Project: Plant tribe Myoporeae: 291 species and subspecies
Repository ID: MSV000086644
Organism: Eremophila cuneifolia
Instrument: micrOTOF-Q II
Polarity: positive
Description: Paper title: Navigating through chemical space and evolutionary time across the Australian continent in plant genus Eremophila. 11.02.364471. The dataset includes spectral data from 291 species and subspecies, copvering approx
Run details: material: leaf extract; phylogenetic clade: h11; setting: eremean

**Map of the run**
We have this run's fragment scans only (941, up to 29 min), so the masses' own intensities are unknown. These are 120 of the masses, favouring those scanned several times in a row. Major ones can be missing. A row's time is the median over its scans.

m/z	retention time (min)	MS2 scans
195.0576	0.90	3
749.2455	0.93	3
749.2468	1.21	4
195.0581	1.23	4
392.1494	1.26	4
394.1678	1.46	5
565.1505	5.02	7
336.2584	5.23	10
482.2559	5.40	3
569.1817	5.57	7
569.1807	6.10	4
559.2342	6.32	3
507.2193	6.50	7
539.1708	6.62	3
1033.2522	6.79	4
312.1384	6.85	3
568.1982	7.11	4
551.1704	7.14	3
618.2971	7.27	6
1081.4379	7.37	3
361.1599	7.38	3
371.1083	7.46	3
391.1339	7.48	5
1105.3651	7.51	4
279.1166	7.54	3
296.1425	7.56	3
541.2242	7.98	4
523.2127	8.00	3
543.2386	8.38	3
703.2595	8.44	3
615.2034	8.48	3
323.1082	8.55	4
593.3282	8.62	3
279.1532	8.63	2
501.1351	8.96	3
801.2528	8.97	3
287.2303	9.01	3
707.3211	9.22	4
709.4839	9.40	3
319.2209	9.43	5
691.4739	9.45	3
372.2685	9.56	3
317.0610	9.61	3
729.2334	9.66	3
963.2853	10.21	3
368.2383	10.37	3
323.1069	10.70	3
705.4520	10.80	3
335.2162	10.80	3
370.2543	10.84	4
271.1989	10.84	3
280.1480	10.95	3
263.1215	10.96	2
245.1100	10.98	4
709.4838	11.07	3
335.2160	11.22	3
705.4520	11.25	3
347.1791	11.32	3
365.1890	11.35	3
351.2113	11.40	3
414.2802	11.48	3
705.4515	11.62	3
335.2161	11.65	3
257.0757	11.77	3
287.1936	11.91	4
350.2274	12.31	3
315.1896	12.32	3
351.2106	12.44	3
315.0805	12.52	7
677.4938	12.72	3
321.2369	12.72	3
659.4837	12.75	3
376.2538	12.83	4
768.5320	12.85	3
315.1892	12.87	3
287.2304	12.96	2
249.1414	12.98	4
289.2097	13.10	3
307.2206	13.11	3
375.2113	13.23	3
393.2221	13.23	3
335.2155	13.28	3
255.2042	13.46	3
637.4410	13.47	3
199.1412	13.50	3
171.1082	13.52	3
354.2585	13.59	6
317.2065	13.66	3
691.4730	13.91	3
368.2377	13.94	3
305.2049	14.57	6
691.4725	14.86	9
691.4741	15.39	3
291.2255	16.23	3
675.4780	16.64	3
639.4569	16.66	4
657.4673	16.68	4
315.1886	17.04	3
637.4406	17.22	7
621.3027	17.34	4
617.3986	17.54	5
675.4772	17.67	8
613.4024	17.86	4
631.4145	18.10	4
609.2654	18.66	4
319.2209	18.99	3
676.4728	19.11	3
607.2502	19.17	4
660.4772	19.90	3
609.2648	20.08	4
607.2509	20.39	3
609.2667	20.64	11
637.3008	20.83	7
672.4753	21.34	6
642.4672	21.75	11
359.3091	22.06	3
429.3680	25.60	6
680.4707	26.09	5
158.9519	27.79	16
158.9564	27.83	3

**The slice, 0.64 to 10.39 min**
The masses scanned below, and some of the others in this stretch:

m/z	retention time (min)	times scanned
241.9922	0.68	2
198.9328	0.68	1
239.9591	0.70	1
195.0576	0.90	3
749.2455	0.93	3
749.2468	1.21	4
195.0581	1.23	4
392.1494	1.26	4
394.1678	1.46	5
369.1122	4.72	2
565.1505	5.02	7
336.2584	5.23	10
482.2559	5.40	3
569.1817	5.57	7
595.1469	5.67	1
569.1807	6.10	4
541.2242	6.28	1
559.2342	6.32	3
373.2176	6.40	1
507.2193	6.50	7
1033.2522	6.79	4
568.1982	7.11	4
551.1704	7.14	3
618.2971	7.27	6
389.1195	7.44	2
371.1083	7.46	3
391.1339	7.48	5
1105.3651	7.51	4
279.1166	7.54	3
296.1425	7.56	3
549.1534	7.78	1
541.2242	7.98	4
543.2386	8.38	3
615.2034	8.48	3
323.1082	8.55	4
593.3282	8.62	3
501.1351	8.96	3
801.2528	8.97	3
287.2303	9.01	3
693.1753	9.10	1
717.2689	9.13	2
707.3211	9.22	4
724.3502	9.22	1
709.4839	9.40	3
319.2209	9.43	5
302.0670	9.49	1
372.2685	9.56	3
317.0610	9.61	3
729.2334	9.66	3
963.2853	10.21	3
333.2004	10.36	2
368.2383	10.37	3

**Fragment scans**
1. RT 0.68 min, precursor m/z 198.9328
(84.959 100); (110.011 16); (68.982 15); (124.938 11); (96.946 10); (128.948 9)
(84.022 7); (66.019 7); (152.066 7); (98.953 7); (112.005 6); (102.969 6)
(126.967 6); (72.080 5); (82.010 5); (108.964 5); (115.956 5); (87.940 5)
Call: Reads as inorganic or metal-containing ion. A better scan would help confirm this. Confidence 0.76.

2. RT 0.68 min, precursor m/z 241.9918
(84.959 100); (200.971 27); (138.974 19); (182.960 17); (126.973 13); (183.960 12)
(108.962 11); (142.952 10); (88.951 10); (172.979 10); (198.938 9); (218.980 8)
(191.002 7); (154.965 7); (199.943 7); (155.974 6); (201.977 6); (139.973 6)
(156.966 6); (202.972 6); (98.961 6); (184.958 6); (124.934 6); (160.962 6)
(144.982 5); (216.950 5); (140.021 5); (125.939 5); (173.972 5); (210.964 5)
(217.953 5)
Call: Reads as inorganic or metal-containing ion. Confidence 0.80.

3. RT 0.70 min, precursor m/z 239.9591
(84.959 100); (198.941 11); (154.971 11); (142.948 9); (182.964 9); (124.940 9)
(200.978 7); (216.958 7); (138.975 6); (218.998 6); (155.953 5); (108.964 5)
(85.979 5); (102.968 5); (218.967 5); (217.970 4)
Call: Reads as inorganic or metal-containing ion. Confidence 0.80.

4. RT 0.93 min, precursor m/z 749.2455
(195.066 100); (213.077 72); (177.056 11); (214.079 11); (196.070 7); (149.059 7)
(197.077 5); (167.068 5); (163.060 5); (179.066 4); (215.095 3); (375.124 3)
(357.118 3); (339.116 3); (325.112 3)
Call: Best ion formula, uncertain: C32H45O20+. Another ion of the same compound would help confirm this. Confidence 0.58.
Fragment ions:
- 149.059: C9H9O2+
- 163.060: C6H11O5+
- 167.068: C9H11O3+
- 177.056: C10H9O3+
- 195.066: C10H11O4+
- 213.077: C10H13O5+

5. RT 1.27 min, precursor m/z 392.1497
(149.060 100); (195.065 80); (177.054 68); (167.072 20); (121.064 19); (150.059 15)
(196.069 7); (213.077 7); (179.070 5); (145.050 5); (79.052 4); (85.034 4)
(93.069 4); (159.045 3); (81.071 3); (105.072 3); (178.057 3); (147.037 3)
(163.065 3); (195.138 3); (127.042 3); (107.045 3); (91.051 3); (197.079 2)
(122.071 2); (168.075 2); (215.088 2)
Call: [M+NH4]+ of C16H22O10; a weak lead is Geniposidic acid, O=C(O)C1=COC(OC2OC(CO)C(O)C(O)C2O)C2C(CO)=CCC12 or something close to it. A better scan would help confirm this. Confidence 0.66.
Candidates for C16H22O10 [M+NH4]+, with the chance of each:
- Geniposidic acid, O=C(O)C1=COC(OC2OC(CO)C(O)C(O)C2O)C2C(CO)=CCC12: 0.33
- not listed: 0.67
Fragment ions:
- 121.064: C8H9O+
- 145.050: C6H9O4+
- 149.060: C9H9O2+
- 167.072: C9H11O3+
- 177.054: C10H9O3+
- 179.070: C10H11O3+
- 195.065: C10H11O4+
- 213.077: C10H13O5+

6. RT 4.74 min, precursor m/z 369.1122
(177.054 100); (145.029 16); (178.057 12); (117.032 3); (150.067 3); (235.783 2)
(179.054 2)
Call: Best ion formula, uncertain: C15H22NaO9+. Another ion of the same compound would help confirm this. Confidence 0.56.
Fragment ions:
- 145.029: C9H5O2+

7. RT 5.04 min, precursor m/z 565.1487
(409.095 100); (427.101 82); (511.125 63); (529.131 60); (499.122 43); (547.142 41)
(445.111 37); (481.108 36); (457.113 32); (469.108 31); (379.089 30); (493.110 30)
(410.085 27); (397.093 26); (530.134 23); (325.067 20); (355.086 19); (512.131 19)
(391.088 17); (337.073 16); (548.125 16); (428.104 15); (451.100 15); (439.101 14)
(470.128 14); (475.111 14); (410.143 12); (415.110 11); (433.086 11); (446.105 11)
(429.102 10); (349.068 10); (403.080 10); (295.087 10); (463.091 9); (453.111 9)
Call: Ion C26H29O14+, likely [M+H]+ of C26H28O14; structure open. A better scan would help confirm this. Confidence 0.90.
Fragment ions:
- 325.067: C18H13O6+
- 355.086: C12H19O12+
- 379.089: C14H19O12+
- 391.088: C15H19O12+
- 403.080: C23H15O7+
- 409.095: C15H21O13+
- 415.110: C14H23O14+
- 427.101: C22H19O9+
- 429.102: C18H21O12+
- 439.101: C23H19O9+
- 445.111: C22H21O10+
- 451.100: C24H19O9+
- 457.113: C23H21O10+
- 463.091: C21H19O12+
- 469.108: C24H21O10+
- 475.111: C19H23O14+ (C7H6 lost)
- 481.108: C25H21O10+
- 493.110: C26H21O10+
- 499.122: C25H23O11+
- 511.125: C26H23O11+ (3 H2O lost)
- 529.131: C26H25O12+ (2 H2O lost)
- 547.142: C26H27O13+ (H2O lost)

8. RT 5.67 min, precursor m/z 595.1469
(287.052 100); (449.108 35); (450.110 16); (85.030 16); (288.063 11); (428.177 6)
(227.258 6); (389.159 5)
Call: Ion C30H27O13+, likely [M+H]+ of C30H26O13; structure open. Confidence 0.72.
Candidates for C30H26O13 [M+H]+, with the chance of each:
- Tiliroside, O=C(C=Cc1ccc(O)cc1)OCC1OC(Oc2c(-c3ccc(O)cc3)oc3cc(O)cc(O)c3c2=O)C(O)C(O)C1O: 0.10
- buddlenoid A, O=C(C=Cc1ccc(O)cc1)OCC1OC(Oc2cc(O)c3c(=O)c(O)c(-c4ccc(O)cc4)oc3c2)C(O)C(O)C1O: 0.05
- O=C(C=Cc1ccc(O)cc1)OCC1OC(Oc2cc3c(O)cc(=O)cc-3oc2-c2ccc(O)c(O)c2)C(O)C(O)C1O: 0.04
- 7-O-(4-Hydroxycinnamoyl) astragalin, O=C(C=Cc1ccc(O)cc1)Oc1cc(O)c2c(=O)c(OC3OC(CO)C(O)C(O)C3O)c(-c3ccc(O)cc3)oc2c1: 0.03
- not listed: 0.78
Fragment ions:
- 449.108: C21H21O11+

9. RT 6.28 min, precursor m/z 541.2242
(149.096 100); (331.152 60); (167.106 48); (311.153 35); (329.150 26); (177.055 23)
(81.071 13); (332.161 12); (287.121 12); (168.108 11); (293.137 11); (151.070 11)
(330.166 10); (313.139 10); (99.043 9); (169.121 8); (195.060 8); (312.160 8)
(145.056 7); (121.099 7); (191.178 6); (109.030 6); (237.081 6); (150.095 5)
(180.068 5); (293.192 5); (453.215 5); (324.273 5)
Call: Best ion formula, uncertain: C26H37O12+. Confidence 0.60.
Fragment ions:
- 81.071: C6H9+
- 99.043: C5H7O2+
- 121.099: C9H13+
- 149.096: C10H13O+
- 167.106: C10H15O2+
- 169.121: C10H17O2+
- 177.055: C10H9O3+
- 191.178: C14H23+
- 293.137: C16H21O5+
- 293.192: C21H25O+
- 329.150: C23H21O2+
- 331.152: C19H23O5+
- 453.215: C23H33O9+ (C3H4O3 lost)

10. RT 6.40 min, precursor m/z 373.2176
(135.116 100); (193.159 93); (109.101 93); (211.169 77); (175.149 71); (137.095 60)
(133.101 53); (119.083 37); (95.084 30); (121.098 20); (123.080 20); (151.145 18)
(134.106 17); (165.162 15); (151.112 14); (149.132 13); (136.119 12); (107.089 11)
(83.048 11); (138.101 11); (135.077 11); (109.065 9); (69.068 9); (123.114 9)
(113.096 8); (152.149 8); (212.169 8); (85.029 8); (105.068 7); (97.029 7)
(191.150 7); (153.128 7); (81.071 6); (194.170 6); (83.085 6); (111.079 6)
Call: Ion C19H33O7+, likely [M+H]+ of C19H32O7; structure open. Confidence 0.97.
Candidates for C19H32O7 [M+H]+, with the chance of each:
- CC1=CC(=O)CC(C)(C)C1CCC(C)OC1OC(CO)C(O)C(O)C1O: 0.12
- not listed: 0.88
Fragment ions:
- 81.071: C6H9+
- 83.048: C5H7O+
- 83.085: C6H11+
- 85.029: C4H5O2+
- 95.084: C7H11+
- 97.029: C5H5O2+
- 105.068: C8H9+
- 109.065: C7H9O+
- 109.101: C8H13+
- 111.079: C7H11O+
- 113.096: C7H13O+
- 123.080: C8H11O+
- 133.101: C10H13+
- 135.116: C10H15+
- 137.095: C9H13O+
- 149.132: C11H17+
- 151.112: C10H15O+
- 153.128: C10H17O+
- 165.162: C12H21+
- 175.149: C13H19+
- 193.159: C13H21O+
- 211.169: C13H23O2+

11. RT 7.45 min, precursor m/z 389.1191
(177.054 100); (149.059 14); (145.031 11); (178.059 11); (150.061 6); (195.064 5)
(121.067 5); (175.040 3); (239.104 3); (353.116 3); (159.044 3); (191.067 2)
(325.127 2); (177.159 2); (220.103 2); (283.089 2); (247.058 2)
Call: Best ion formula, uncertain: C20H21O8+. Confidence 0.74.
Fragment ions:
- 149.059: C9H9O2+
- 177.054: C10H9O3+
- 195.064: C10H11O4+

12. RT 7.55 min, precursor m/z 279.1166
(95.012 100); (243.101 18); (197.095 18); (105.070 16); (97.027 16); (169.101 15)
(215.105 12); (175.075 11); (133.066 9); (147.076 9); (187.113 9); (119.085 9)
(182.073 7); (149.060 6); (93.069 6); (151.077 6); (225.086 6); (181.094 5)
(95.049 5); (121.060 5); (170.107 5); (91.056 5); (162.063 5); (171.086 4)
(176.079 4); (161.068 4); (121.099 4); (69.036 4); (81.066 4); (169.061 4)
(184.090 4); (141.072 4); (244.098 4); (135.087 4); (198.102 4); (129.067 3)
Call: Probably not a sample metabolite as such: calcium adduct ion, CaC13H21NO3+. Confidence 0.53.

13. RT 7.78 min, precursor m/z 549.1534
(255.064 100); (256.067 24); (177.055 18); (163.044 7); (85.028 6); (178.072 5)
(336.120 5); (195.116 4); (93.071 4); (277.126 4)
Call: Ion C26H29O13+, likely [M+H]+ of C26H28O13; structure open. Confidence 0.74.
Fragment ions:
- 85.028: C4H5O2+
- 177.055: C10H9O3+
- 255.064: C15H11O4+

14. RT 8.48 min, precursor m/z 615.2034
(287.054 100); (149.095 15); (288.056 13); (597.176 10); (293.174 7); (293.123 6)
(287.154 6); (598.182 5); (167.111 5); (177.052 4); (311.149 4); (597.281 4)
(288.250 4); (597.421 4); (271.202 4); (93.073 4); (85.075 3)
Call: Ion C31H35O13+, likely [M+H]+ of C31H34O13; structure open. Confidence 0.84. Likely class: Flavonoids.
Candidates for C31H34O13 [M+H]+, with the chance of each:
- CC(C)(O)C1CC=C(C(=O)OCC2OC(Oc3c(-c4ccc(O)cc4)oc4cc(O)cc(O)c4c3=O)C(O)C(O)C2O)CC1: 0.21
- not listed: 0.79
Fragment ions:
- 149.095: C10H13O+
- 287.054: C15H11O6+
- 293.123: C12H21O8+
- 293.174: C17H25O4+
- 311.149: C16H23O6+

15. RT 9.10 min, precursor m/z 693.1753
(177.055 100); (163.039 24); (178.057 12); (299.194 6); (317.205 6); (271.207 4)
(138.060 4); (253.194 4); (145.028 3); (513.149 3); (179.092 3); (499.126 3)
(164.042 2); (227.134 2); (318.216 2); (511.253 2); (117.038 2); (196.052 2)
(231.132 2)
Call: [M+H]+ of C35H32O15; a weak lead is COc1cc(C=CC(=O)OC2C(OC(=O)C=Cc3ccc(O)c(O)c3)CC(O)(C(=O)O)CC2OC(=O)C=Cc2ccc(O)c(O)c2)ccc1O or something close to it. Confidence 0.52.
Candidates for C35H32O15 [M+H]+, with the chance of each:
- COc1cc(C=CC(=O)OC2C(OC(=O)C=Cc3ccc(O)c(O)c3)CC(O)(C(=O)O)CC2OC(=O)C=Cc2ccc(O)c(O)c2)ccc1O: 0.36
- COc1cc(C=CC(=O)OC2CC(O)(C(=O)O)CC(OC(=O)C=Cc3ccc(O)c(O)c3)C2OC(=O)C=Cc2ccc(O)c(O)c2)ccc1O (in silico): 0.09
- not listed: 0.55
Fragment ions:
- 163.039: C9H7O3+
- 177.055: C10H9O3+

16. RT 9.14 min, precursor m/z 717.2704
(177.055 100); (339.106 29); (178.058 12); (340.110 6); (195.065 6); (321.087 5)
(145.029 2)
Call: Best ion formula, uncertain: C36H45O15+. A better scan would help confirm this. Confidence 0.74.
Fragment ions:
- 177.055: C10H9O3+
- 195.065: C10H11O4+
- 339.106: C16H19O8+

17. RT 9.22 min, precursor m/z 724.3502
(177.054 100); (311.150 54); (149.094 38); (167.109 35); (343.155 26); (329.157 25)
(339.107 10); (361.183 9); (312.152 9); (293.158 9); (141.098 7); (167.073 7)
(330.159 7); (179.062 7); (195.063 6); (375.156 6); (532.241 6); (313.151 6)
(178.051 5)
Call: Best ion formula, uncertain: C36H54NO14+. Confidence 0.51.
Fragment ions:
- 177.054: C10H9O3+
- 178.051: C9H8NO3+
- 195.063: C10H11O4+
- 293.158: C13H25O7+
- 311.150: C16H23O6+
- 313.151: C12H25O9+
- 329.157: C16H25O7+
- 339.107: C16H19O8+
- 343.155: C20H23O5+
- 375.156: C24H23O4+
- 532.241: C24H38NO12+

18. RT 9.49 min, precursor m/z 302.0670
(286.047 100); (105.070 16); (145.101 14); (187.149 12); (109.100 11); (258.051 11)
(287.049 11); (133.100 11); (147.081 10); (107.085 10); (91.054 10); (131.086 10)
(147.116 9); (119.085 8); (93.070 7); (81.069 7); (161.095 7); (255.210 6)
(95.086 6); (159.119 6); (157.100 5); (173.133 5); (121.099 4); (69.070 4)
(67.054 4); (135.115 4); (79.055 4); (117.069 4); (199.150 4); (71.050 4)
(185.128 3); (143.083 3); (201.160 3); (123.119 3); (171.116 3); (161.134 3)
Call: Best ion formula, uncertain: C15H12NO6+. Confidence 0.86.
Fragment ions:
- 67.054: C5H7+
- 91.054: C7H7+

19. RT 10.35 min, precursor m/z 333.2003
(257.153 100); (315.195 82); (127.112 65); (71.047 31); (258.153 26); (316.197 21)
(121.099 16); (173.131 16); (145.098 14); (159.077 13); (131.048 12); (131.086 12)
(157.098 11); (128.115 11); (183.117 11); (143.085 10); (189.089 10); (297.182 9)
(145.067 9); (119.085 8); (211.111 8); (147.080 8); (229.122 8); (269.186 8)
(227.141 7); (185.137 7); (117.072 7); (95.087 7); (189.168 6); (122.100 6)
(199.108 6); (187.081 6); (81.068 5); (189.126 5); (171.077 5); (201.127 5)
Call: Best ion formula, uncertain: C20H29O4+. Confidence 0.79.
Fragment ions:
- 71.047: C4H7O+
- 95.087: C7H11+
- 119.085: C9H11+
- 127.112: C8H15O+
- 131.048: C9H7O+
- 131.086: C10H11+
- 143.085: C11H11+
- 147.080: C10H11O+
- 173.131: C13H17+
- 183.117: C14H15+
- 189.089: C12H13O2+
- 189.126: C13H17O+
- 201.127: C14H17O+
- 227.141: C16H19O+
- 229.122: C15H17O2+
- 257.153: C17H21O2+ (C3H8O2 lost)
- 297.182: C20H25O2+ (2 H2O lost)
- 315.195: C20H27O3+ (H2O lost)

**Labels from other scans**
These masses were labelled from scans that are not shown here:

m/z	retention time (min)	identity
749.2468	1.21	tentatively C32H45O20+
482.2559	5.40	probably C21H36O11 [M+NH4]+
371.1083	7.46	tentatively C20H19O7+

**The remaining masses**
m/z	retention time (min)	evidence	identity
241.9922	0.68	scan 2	probably an inorganic or metal-containing ion
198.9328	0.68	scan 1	probably an inorganic or metal-containing ion
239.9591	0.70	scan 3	probably an inorganic or metal-containing ion
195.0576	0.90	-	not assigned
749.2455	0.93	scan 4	tentatively C32H45O20+
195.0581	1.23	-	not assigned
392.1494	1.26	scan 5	tentatively Geniposidic acid or an isomer, C16H22O10 [M+NH4]+
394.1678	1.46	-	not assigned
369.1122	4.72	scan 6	tentatively C15H22NaO9+
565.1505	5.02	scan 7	probably C26H28O14 [M+H]+
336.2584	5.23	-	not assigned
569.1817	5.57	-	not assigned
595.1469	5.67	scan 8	probably C30H26O13 [M+H]+
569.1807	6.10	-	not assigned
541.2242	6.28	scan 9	tentatively C26H37O12+
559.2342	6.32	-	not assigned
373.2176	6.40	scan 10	probably C19H32O7 [M+H]+
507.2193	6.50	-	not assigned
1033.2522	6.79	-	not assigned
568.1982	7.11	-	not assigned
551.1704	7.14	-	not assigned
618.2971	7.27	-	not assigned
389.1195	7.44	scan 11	tentatively C20H21O8+
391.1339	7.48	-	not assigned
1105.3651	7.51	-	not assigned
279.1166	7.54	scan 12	probably a calcium adduct ion
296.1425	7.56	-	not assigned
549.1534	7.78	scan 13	probably C26H28O13 [M+H]+
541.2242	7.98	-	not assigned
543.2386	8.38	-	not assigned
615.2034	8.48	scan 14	probably C31H34O13 [M+H]+
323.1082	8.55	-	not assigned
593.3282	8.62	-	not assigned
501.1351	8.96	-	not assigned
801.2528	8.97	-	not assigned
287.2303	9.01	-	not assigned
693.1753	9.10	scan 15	tentatively COc1cc(C=CC(=O)OC2C(OC(=O)C=Cc3ccc(O)c(O)c3)CC(O)(C(=O)O)CC2OC(=O)C=Cc2ccc(O)c(O)c2)ccc1O or an isomer, C35H32O15 [M+H]+
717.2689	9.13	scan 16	tentatively C36H45O15+
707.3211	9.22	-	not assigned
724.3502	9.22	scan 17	tentatively C36H54NO14+
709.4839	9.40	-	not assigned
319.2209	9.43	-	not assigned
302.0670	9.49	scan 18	tentatively C15H12NO6+
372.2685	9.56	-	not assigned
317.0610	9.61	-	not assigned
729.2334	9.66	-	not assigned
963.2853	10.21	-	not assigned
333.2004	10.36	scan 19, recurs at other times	tentatively C20H29O4+ (perhaps background, or a peak's tail)
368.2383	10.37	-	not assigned